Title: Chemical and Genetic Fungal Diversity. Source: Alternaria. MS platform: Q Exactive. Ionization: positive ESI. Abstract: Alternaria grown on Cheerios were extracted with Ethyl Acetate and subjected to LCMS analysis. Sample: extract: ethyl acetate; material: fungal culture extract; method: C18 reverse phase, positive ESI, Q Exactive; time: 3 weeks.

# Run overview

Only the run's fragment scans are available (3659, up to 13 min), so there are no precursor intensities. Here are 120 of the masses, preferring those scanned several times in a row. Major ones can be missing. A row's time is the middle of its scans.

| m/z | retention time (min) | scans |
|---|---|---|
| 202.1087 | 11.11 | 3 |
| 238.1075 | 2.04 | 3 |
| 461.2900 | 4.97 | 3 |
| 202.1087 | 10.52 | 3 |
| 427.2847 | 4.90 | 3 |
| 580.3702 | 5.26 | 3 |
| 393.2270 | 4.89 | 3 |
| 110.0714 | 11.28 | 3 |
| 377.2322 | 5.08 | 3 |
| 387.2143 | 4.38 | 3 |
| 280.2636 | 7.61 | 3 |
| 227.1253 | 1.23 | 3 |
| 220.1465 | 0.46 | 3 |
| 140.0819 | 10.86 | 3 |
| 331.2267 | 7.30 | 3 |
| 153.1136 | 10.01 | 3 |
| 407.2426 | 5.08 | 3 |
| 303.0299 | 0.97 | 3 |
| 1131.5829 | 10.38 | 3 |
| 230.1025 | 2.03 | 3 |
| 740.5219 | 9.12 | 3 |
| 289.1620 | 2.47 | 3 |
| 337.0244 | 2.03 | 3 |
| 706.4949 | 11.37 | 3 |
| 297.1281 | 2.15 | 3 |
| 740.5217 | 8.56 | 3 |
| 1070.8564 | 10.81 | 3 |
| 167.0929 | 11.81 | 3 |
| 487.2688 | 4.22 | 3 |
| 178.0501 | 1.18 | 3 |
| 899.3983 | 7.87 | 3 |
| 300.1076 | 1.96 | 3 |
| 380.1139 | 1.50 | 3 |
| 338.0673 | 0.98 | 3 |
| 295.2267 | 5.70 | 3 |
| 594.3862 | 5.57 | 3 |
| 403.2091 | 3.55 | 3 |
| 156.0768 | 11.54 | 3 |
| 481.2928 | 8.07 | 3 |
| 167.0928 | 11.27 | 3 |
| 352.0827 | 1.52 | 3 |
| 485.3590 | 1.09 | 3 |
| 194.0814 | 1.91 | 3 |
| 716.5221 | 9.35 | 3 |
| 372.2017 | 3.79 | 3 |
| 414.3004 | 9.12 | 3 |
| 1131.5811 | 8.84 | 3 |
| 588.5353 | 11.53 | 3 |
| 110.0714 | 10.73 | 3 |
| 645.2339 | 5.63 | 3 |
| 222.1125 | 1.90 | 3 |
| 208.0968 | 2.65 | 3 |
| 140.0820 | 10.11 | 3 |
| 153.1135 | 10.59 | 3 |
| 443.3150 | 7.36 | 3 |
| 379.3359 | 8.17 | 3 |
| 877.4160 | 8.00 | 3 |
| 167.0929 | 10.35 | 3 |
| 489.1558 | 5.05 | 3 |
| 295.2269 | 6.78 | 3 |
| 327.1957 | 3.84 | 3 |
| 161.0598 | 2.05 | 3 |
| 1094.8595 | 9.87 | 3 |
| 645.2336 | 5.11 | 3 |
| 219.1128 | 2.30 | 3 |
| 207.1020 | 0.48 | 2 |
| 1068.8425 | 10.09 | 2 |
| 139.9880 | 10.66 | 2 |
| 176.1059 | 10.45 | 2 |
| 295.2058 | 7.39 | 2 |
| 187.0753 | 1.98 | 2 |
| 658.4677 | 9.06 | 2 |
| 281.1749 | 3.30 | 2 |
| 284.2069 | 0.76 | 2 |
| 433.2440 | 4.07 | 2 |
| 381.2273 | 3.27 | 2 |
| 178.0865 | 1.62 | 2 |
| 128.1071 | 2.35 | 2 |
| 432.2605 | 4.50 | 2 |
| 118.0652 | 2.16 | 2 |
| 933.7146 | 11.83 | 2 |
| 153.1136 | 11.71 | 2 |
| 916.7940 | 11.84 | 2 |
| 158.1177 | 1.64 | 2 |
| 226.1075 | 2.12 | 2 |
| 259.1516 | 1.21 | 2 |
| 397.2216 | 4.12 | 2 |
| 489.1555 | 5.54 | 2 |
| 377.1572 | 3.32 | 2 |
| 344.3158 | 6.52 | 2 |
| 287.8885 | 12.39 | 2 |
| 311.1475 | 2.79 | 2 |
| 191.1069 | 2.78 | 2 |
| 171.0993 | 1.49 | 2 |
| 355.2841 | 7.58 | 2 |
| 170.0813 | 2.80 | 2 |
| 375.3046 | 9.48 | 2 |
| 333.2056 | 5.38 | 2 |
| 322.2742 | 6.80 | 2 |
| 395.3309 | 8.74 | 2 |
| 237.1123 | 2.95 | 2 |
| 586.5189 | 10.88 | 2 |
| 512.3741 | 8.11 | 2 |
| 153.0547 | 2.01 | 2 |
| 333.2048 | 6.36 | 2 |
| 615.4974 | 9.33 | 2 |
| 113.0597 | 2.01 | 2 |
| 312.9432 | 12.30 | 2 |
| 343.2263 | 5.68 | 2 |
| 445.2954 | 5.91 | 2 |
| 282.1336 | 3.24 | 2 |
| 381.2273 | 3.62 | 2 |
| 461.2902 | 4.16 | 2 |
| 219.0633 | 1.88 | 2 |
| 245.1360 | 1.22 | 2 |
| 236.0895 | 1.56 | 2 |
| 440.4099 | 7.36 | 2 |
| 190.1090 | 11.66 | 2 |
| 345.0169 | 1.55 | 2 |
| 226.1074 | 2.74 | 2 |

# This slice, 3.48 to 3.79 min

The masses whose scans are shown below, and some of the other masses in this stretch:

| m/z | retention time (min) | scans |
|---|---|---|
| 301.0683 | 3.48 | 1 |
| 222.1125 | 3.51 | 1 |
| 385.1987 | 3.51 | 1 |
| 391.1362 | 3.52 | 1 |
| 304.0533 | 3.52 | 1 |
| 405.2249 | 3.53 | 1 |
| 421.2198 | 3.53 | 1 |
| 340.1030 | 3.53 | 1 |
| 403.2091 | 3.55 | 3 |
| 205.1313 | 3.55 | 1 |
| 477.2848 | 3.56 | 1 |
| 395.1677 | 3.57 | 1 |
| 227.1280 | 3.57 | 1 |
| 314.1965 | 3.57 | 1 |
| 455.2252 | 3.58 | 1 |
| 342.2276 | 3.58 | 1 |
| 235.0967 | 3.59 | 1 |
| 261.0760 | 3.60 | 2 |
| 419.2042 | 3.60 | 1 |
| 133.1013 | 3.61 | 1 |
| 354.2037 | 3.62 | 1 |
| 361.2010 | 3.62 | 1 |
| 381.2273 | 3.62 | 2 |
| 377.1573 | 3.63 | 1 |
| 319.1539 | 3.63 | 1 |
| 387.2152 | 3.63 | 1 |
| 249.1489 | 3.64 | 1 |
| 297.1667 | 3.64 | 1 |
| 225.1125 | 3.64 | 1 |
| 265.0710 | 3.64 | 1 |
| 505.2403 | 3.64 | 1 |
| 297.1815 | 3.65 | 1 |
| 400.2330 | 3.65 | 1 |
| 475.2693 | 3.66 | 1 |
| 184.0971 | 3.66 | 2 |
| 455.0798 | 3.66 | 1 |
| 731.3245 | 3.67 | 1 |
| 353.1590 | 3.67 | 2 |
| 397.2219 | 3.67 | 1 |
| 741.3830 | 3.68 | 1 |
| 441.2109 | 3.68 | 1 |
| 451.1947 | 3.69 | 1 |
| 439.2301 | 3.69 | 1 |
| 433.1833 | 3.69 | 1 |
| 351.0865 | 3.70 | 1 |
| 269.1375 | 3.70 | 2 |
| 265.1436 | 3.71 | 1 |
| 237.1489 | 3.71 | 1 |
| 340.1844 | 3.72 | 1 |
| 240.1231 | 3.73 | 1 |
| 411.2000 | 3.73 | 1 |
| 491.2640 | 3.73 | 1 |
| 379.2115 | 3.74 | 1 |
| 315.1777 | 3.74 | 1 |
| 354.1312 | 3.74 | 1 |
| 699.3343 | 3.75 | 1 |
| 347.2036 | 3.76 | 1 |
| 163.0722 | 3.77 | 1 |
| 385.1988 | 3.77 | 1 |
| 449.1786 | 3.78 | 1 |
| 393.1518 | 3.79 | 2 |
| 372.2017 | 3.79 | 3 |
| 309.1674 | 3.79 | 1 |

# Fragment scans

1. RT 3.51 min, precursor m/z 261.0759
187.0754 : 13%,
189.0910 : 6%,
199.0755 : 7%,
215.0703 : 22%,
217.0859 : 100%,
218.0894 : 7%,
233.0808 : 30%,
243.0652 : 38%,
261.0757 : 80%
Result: Ion formula C14H13O5+; adduct and structure open.
Annotated peaks:
  m/z 187.0754 C12H11O2+ loss of C2H2O3
  m/z 189.0910 C12H13O2+ loss of C2O3
  m/z 199.0755 C13H11O2+ loss of CH2O3
  m/z 215.0703 C13H11O3+ loss of CH2O2
  m/z 217.0859 C13H13O3+ loss of CO2
  m/z 233.0808 C13H13O4+ loss of CO
  m/z 243.0652 C14H11O4+ loss of H2O
  m/z 261.0757 precursor

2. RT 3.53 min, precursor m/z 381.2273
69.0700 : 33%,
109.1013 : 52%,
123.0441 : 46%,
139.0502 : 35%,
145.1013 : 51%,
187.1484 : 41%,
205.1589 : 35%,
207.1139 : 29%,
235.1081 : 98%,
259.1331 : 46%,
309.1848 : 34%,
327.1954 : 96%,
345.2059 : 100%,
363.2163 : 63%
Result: Ion C21H33O6+, likely [M+H]+ of C21H32O6; structure open.
Annotated peaks:
  m/z 69.0700 C5H9+
  m/z 109.1013 C8H13+
  m/z 123.0441 C7H7O2+
  m/z 145.1013 C11H13+
  m/z 187.1484 C14H19+
  m/z 205.1589 C14H21O+
  m/z 309.1848 C21H25O2+
  m/z 327.1954 C21H27O3+ loss of 3 H2O
  m/z 345.2059 C21H29O4+ loss of 2 H2O
  m/z 363.2163 C21H31O5+ loss of H2O

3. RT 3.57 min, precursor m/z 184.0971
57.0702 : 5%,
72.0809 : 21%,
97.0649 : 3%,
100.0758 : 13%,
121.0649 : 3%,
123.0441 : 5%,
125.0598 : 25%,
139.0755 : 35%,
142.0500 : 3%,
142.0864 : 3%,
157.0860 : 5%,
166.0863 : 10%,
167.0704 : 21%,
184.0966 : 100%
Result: Ion formula C9H14NO3+; adduct and structure open.
Annotated peaks:
  m/z 57.0702 C4H9+
  m/z 72.0809 C4H10N+
  m/z 97.0649 C6H9O+ loss of C3H5NO2
  m/z 100.0758 C5H10NO+ loss of C4H4O2
  m/z 121.0649 C8H9O+ loss of CH5NO2
  m/z 123.0441 C7H7O2+ loss of C2H7NO
  m/z 125.0598 C7H9O2+ loss of C2H5NO
  m/z 139.0755 C8H11O2+ loss of CH3NO
  m/z 142.0500 C6H8NO3+ loss of C3H6
  m/z 142.0864 C7H12NO2+ loss of C2H2O
  m/z 157.0860 C8H13O3+ loss of HCN
  m/z 166.0863 C9H12NO2+ loss of H2O
  m/z 167.0704 C9H11O3+ loss of NH3
  m/z 184.0966 precursor

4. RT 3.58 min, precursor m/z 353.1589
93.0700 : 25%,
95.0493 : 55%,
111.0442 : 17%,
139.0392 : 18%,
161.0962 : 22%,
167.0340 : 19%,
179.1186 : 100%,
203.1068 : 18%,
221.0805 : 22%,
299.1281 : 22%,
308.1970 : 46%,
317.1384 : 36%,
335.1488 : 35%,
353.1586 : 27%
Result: Ion C18H25O7+, likely [M+H]+ of C18H24O7; structure open.
Annotated peaks:
  m/z 93.0700 C7H9+
  m/z 95.0493 C6H7O+
  m/z 111.0442 C6H7O2+
  m/z 139.0392 C7H7O3+
  m/z 161.0962 C11H13O+
  m/z 167.0340 C8H7O4+
  m/z 203.1068 C13H15O2+
  m/z 221.0805 C12H13O4+
  m/z 299.1281 C18H19O4+ loss of 3 H2O
  m/z 317.1384 C18H21O5+ loss of 2 H2O
  m/z 335.1488 C18H23O6+ loss of H2O
  m/z 353.1586 precursor

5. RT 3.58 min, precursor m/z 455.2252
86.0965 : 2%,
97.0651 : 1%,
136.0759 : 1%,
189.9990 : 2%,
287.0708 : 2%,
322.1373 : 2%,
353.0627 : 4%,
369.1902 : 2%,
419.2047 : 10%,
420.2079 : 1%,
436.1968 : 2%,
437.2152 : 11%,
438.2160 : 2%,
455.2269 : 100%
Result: Losses from the precursor: H2O to 437.2152, 2 H2O to 419.2047. By mass alone: 136.0759 C8H10NO+, 97.0651 C6H9O+, 86.0965 C5H12N+. Formula: undetermined. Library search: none.

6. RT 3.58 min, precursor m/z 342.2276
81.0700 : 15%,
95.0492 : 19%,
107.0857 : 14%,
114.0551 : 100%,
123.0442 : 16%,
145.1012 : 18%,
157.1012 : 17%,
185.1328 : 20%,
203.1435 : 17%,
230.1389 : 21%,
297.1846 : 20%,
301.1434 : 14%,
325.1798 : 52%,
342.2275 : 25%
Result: Ion formula C18H32NO5+; adduct and structure open. A better scan would help confirm this.
Annotated peaks:
  m/z 81.0700 C6H9+
  m/z 95.0492 C6H7O+
  m/z 107.0857 C8H11+
  m/z 123.0442 C7H7O2+
  m/z 145.1012 C11H13+
  m/z 157.1012 C12H13+
  m/z 185.1328 C14H17+
  m/z 230.1389 C11H20NO4+
  m/z 342.2275 precursor

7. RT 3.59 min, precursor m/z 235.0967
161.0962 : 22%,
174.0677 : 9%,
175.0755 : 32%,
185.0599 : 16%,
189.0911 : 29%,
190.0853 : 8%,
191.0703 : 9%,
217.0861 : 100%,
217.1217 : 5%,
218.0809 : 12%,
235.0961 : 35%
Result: Ion C13H15O4+, likely [M+H]+ of C13H14O4; structure open.
Annotated peaks:
  m/z 161.0962 C11H13O+ loss of C2H2O3
  m/z 175.0755 C11H11O2+ loss of C2H4O2
  m/z 185.0599 C12H9O2+
  m/z 189.0911 C12H13O2+ loss of CH2O2
  m/z 191.0703 C11H11O3+ loss of C2H4O
  m/z 217.0861 C13H13O3+ loss of H2O
  m/z 235.0961 precursor

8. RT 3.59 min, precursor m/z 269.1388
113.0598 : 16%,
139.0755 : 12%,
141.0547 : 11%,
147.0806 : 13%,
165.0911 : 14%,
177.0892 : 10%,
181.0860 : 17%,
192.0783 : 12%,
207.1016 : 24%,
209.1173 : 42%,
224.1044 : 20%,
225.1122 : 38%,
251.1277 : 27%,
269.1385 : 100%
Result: Ion formula C14H21O5+; adduct and structure open.
Annotated peaks:
  m/z 113.0598 C6H9O2+
  m/z 139.0755 C8H11O2+
  m/z 141.0547 C7H9O3+
  m/z 147.0806 C10H11O+
  m/z 165.0911 C10H13O2+
  m/z 181.0860 C10H13O3+ loss of C4H8O2
  m/z 192.0783 C11H12O3+•
  m/z 207.1016 C12H15O3+ loss of C2H6O2
  m/z 209.1173 C12H17O3+ loss of C2H4O2
  m/z 224.1044 C12H16O4+•
  m/z 225.1122 C12H17O4+ loss of C2H4O
  m/z 251.1277 C14H19O4+ loss of H2O
  m/z 269.1385 precursor

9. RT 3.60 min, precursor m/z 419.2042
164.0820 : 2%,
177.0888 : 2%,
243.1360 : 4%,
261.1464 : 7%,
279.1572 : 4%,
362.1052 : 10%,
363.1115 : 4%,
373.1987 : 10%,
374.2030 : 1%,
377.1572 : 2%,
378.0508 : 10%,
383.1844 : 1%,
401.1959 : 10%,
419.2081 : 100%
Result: Losses from the precursor: C3H6 to 377.1572, CH2O2 to 373.1987. Formula: undetermined. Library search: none.

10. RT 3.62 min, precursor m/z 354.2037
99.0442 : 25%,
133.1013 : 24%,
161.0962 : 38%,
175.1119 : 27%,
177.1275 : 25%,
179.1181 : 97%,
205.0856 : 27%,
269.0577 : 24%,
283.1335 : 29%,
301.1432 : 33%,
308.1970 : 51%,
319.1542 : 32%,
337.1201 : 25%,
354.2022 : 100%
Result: By mass alone: 133.1013 C10H13+, 99.0442 C5H7O2+. Formula candidates: C17H28N3O5+ 0.08. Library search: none.

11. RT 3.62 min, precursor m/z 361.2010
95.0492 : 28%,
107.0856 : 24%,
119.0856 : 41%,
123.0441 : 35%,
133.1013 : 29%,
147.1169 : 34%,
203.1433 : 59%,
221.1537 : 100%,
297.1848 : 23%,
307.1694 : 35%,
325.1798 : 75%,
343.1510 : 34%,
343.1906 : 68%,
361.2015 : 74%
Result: Ion formula C21H29O5+; adduct and structure open.
Annotated peaks:
  m/z 95.0492 C6H7O+
  m/z 107.0856 C8H11+
  m/z 119.0856 C9H11+
  m/z 123.0441 C7H7O2+
  m/z 133.1013 C10H13+
  m/z 147.1169 C11H15+
  m/z 203.1433 C14H19O+
  m/z 221.1537 C14H21O2+
  m/z 297.1848 C20H25O2+ loss of CH2O2 + H2O
  m/z 307.1694 C21H23O2+ loss of 3 H2O
  m/z 325.1798 C21H25O3+ loss of 2 H2O
  m/z 343.1906 C21H27O4+ loss of H2O
  m/z 361.2015 precursor

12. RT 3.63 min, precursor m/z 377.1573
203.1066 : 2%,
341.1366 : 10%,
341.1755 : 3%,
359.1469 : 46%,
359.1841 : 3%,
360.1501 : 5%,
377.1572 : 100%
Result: Ion C18H26NaO7+, likely [M+Na]+ of C18H26O7; structure open.
Annotated peaks:
  m/z 203.1066 C13H15O2+
  m/z 359.1469 C18H24NaO6+ loss of H2O
  m/z 377.1572 precursor

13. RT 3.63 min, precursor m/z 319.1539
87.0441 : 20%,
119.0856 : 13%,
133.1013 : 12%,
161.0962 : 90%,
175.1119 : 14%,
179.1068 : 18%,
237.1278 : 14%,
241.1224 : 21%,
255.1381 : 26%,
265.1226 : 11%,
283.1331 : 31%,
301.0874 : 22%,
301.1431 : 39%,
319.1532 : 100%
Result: Ion formula C18H23O5+; adduct and structure open.
Annotated peaks:
  m/z 87.0441 C4H7O2+
  m/z 119.0856 C9H11+
  m/z 133.1013 C10H13+
  m/z 161.0962 C11H13O+
  m/z 175.1119 C12H15O+
  m/z 179.1068 C11H15O2+
  m/z 237.1278 C17H17O+
  m/z 241.1224 C16H17O2+ loss of C2H6O3
  m/z 255.1381 C17H19O2+ loss of CH2O2 + H2O
  m/z 265.1226 C18H17O2+ loss of 3 H2O
  m/z 283.1331 C18H19O3+ loss of 2 H2O
  m/z 301.1431 C18H21O4+ loss of H2O
  m/z 319.1532 precursor

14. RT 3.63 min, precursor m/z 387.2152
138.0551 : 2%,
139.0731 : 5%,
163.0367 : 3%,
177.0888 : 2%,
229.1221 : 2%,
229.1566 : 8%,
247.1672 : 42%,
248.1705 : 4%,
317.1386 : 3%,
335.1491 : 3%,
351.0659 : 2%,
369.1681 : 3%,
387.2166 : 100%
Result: Ion C21H32NaO5+, likely [M+Na]+ of C21H32O5; structure open.
Annotated peaks:
  m/z 139.0731 C6H12NaO2+
  m/z 163.0367 C7H8NaO3+
  m/z 177.0888 C9H14NaO2+
  m/z 229.1221 C15H17O2+
  m/z 229.1566 C14H22NaO+
  m/z 247.1672 C14H24NaO2+
  m/z 387.2166 precursor

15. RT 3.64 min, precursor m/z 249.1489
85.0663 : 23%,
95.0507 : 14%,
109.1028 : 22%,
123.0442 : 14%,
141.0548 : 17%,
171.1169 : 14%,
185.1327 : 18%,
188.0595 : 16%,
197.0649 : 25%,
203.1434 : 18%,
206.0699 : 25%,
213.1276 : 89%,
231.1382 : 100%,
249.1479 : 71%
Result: Ion formula C15H21O3+; adduct and structure open.
Annotated peaks:
  m/z 123.0442 C7H7O2+
  m/z 141.0548 C7H9O3+
  m/z 171.1169 C13H15+ loss of C2H6O3
  m/z 185.1327 C14H17+ loss of CH2O2 + H2O
  m/z 203.1434 C14H19O+ loss of CH2O2
  m/z 213.1276 C15H17O+ loss of 2 H2O
  m/z 231.1382 C15H19O2+ loss of H2O
  m/z 249.1479 precursor

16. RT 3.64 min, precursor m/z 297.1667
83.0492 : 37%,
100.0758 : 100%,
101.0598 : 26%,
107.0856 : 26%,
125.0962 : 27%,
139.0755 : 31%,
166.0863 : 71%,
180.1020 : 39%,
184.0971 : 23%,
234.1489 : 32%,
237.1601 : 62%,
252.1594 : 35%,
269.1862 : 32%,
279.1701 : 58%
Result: By mass alone: 125.0962 C8H13O+, 107.0856 C8H11+, 101.0598 C5H9O2+, 100.0758 C5H10NO+, 83.0492 C5H7O+. Formula: undetermined. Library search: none.

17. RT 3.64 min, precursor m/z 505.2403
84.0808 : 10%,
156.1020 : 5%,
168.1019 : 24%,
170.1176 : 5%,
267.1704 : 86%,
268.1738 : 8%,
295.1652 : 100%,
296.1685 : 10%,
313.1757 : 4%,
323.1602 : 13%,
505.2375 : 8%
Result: By mass alone: 84.0808 C5H10N+. Formula candidates: C23H41N2O6S2+ 0.46. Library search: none.

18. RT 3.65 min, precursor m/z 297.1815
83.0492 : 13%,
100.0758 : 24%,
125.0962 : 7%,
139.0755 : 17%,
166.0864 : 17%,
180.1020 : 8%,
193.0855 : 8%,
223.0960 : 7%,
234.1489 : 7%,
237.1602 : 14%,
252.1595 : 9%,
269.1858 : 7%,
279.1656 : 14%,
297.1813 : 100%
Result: Tentative composition C15H25N2O4+. The call may need more than this one scan.
Annotated peaks:
  m/z 83.0492 C5H7O+
  m/z 100.0758 C5H10NO+
  m/z 125.0962 C8H13O+
  m/z 139.0755 C8H11O2+
  m/z 166.0864 C9H12NO2+
  m/z 180.1020 C10H14NO2+
  m/z 193.0855 C11H13O3+
  m/z 223.0960 C12H15O4+ loss of C3H10N2
  m/z 234.1489 C14H20NO2+ loss of CH5NO2
  m/z 237.1602 C13H21N2O2+ loss of C2H4O2
  m/z 252.1595 C14H22NO3+ loss of CH3NO
  m/z 269.1858 C14H25N2O3+ loss of CO
  m/z 297.1813 precursor

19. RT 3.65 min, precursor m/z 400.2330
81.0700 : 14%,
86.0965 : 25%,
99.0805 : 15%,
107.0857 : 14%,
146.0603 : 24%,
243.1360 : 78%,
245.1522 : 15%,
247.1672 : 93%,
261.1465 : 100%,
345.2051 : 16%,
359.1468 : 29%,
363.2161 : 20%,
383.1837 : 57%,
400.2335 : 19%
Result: Ion formula C20H34NO7+; adduct and structure open. A better scan would help confirm this. Some main peaks are unassigned, so the spectrum may be mixed.

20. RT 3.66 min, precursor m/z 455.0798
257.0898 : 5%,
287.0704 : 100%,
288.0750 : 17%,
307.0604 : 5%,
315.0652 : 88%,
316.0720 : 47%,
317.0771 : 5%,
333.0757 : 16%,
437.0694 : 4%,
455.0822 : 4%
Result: Formula: undetermined. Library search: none.

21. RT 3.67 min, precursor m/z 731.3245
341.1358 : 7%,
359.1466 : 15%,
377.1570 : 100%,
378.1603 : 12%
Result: Elutes with scan 12, and together they fit one molecule, C18H26O7, as [M+Na]+ there and [2M+Na]+ here. The ion is then C36H52NaO14+.
Annotated peaks:
  m/z 341.1358 C18H22NaO5+
  m/z 359.1466 C18H24NaO6+
  m/z 377.1570 C18H26NaO7+

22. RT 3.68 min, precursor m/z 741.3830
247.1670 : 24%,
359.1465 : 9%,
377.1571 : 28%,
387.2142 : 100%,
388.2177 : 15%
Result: Formula candidates: C39H58NaO12+ 0.51. If right, neutral C39H58O12, [M+Na]+. If C39H58NaO12+: assigned ions: 387.2142 C21H32NaO5+, 377.1571 C18H26NaO7+, 359.1465 C18H24NaO6+, 247.1670 C14H24NaO2+. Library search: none.

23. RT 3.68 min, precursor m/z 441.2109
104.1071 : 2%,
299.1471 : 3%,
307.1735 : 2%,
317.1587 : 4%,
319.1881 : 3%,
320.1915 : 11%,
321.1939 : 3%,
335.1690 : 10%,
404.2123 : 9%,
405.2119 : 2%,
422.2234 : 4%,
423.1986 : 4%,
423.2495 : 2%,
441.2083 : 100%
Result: By mass alone: 104.1071 C5H14NO+. Formula: undetermined. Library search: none.

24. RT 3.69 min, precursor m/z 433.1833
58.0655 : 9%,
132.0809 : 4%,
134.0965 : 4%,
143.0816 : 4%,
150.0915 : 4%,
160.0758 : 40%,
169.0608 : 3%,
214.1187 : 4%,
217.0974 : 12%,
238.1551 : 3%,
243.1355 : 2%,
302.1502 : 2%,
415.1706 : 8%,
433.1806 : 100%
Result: Formula candidates: C19H25N6O6+ 0.84. If right, neutral C19H24N6O6, [M+H]+. If C19H25N6O6+: assigned product ions: 302.1502 C16H20N3O3+, 243.1355 C12H15N6+, 238.1551 C12H20N3O2+, 217.0974 C12H13N2O2+, 214.1187 C9H16N3O3+, 169.0608 C7H9N2O3+, 160.0758 C10H10NO+, 150.0915 C9H12NO+, 143.0816 C6H11N2O2+, 134.0965 C9H12N+, 132.0809 C9H10N+, 58.0655 C3H8N+. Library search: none.

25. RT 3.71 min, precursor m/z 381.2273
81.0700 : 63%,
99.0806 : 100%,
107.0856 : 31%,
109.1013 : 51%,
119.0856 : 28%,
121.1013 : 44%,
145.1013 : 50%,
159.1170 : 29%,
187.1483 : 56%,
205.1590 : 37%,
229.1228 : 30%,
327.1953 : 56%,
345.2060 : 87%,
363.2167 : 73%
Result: Ion formula C21H33O6+; adduct and structure open.
Annotated peaks:
  m/z 81.0700 C6H9+
  m/z 99.0806 C6H11O+
  m/z 107.0856 C8H11+
  m/z 109.1013 C8H13+
  m/z 119.0856 C9H11+
  m/z 121.1013 C9H13+
  m/z 145.1013 C11H13+
  m/z 159.1170 C12H15+
  m/z 187.1483 C14H19+
  m/z 205.1590 C14H21O+
  m/z 327.1953 C21H27O3+ loss of 3 H2O
  m/z 345.2060 C21H29O4+ loss of 2 H2O
  m/z 363.2167 C21H31O5+ loss of H2O

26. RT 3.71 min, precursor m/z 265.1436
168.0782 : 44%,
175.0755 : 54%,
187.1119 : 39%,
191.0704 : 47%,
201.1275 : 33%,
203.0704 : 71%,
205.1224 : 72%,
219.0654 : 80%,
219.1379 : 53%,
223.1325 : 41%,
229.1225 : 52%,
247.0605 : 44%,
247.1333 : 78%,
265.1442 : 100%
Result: Ion C15H21O4+, likely [M+H]+ of C15H20O4; structure open.
Annotated peaks:
  m/z 168.0782 C9H12O3+•
  m/z 175.0755 C11H11O2+ loss of C4H10O2
  m/z 187.1119 C13H15O+ loss of C2H6O3
  m/z 191.0704 C11H11O3+ loss of C4H10O
  m/z 201.1275 C14H17O+ loss of CH2O2 + H2O
  m/z 203.0704 C12H11O3+
  m/z 205.1224 C13H17O2+ loss of C2H4O2
  m/z 219.1379 C14H19O2+ loss of CH2O2
  m/z 223.1325 C13H19O3+ loss of C2H2O
  m/z 229.1225 C15H17O2+ loss of 2 H2O
  m/z 247.1333 C15H19O3+ loss of H2O
  m/z 265.1442 precursor

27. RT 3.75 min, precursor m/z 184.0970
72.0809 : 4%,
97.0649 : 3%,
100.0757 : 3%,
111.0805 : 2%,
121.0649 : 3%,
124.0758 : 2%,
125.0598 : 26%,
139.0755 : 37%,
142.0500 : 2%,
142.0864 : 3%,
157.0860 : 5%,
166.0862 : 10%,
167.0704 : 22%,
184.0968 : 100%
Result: Ion C9H14NO3+, likely [M+H]+ of C9H13NO3; structure open.
Ranked candidates for C9H13NO3 [M+H]+:
  3-Aipta, CC(=O)C1=C(O)C(C(C)C)NC1=O 15%
  other 85%
Annotated peaks:
  m/z 72.0809 C4H10N+
  m/z 97.0649 C6H9O+ loss of C3H5NO2
  m/z 100.0757 C5H10NO+ loss of C4H4O2
  m/z 111.0805 C7H11O+ loss of C2H3NO2
  m/z 121.0649 C8H9O+ loss of CH5NO2
  m/z 124.0758 C7H10NO+ loss of C2H4O2
  m/z 125.0598 C7H9O2+ loss of C2H5NO
  m/z 139.0755 C8H11O2+ loss of CH3NO
  m/z 142.0500 C6H8NO3+ loss of C3H6
  m/z 142.0864 C7H12NO2+ loss of C2H2O
  m/z 157.0860 C8H13O3+ loss of HCN
  m/z 166.0862 C9H12NO2+ loss of H2O
  m/z 167.0704 C9H11O3+ loss of NH3
  m/z 184.0968 precursor

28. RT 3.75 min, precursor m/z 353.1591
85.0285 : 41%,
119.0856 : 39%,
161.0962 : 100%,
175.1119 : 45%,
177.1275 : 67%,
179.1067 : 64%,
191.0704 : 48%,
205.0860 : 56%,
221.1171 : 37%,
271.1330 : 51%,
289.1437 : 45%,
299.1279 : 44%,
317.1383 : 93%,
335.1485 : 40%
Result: Ion C18H25O7+, likely [M+H]+ of C18H24O7; structure open.
Annotated peaks:
  m/z 85.0285 C4H5O2+
  m/z 119.0856 C9H11+
  m/z 161.0962 C11H13O+
  m/z 175.1119 C12H15O+
  m/z 177.1275 C12H17O+
  m/z 179.1067 C11H15O2+
  m/z 191.0704 C11H11O3+
  m/z 205.0860 C12H13O3+
  m/z 221.1171 C13H17O3+
  m/z 271.1330 C17H19O3+
  m/z 289.1437 C17H21O4+ loss of CH2O2 + H2O
  m/z 299.1279 C18H19O4+ loss of 3 H2O
  m/z 317.1383 C18H21O5+ loss of 2 H2O
  m/z 335.1485 C18H23O6+ loss of H2O

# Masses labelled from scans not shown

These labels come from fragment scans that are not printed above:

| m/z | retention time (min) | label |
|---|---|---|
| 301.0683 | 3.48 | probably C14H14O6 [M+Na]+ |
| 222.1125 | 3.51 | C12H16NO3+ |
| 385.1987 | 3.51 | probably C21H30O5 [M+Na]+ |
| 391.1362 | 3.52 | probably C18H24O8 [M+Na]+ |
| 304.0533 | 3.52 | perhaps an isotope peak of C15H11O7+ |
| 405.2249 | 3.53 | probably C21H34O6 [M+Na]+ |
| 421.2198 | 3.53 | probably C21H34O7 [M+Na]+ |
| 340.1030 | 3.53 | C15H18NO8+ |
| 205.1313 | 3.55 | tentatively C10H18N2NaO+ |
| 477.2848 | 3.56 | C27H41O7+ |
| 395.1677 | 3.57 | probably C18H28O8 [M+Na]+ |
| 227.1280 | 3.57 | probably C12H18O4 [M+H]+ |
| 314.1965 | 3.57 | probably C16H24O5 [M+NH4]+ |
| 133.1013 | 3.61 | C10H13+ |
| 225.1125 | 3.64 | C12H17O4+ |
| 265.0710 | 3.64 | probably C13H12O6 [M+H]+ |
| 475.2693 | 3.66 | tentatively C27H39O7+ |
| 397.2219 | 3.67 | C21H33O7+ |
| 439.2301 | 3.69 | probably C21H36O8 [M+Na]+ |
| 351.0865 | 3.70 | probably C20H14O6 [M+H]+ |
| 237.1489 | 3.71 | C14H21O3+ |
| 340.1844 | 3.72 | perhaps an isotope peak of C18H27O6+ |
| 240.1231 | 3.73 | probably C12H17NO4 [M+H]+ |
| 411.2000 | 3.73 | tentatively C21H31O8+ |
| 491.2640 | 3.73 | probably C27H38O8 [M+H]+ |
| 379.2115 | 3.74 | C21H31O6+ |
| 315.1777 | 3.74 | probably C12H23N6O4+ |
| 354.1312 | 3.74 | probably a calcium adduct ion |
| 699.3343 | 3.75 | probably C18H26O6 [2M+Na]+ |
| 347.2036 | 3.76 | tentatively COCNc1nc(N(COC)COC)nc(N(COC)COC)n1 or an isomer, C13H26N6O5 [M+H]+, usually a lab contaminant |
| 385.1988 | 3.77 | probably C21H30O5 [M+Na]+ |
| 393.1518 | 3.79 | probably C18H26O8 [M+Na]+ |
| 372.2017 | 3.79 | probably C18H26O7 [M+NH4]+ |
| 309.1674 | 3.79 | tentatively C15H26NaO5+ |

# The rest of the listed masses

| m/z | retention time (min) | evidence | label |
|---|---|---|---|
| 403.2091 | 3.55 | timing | probably [M+Na]+ of the molecule that gives 381.2273 (C21H32O6) |
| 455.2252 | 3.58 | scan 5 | unlabelled |
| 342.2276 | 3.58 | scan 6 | probably C18H32NO5+ |
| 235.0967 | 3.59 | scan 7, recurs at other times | probably C13H14O4 [M+H]+ (perhaps background, or a peak's tail) |
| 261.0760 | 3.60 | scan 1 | C14H13O5+ |
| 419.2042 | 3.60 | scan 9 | unlabelled |
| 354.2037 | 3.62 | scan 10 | unlabelled |
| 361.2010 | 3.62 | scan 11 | C21H29O5+ |
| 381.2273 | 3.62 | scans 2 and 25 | probably C21H32O6 [M+H]+ |
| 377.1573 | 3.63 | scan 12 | probably C18H26O7 [M+Na]+ |
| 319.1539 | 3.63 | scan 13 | C18H23O5+ |
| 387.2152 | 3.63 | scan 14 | probably C21H32O5 [M+Na]+ |
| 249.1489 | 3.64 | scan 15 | C15H21O3+ |
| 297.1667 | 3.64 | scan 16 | unlabelled |
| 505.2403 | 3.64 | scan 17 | unlabelled |
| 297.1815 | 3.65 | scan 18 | tentatively C15H25N2O4+ |
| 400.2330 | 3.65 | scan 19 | probably C20H34NO7+ (the spectrum may be mixed) |
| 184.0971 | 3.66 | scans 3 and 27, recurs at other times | probably C9H13NO3 [M+H]+ (perhaps background, or a peak's tail) |
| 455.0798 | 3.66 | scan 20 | unlabelled |
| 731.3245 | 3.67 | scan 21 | tentatively C36H52NaO14+ |
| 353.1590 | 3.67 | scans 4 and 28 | probably C18H24O7 [M+H]+ |
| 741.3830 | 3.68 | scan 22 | unlabelled |
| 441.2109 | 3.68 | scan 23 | unlabelled |
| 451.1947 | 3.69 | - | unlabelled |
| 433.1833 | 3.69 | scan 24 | unlabelled |
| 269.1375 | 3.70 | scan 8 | C14H21O5+ |
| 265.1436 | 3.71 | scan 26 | probably C15H20O4 [M+H]+ |
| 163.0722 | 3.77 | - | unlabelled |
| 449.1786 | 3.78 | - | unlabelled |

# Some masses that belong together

- At 3.62 min, 2 masses probably come from one molecule, C21H32O6: 381.2273 [M+H]+ and 403.2091 [M+Na]+.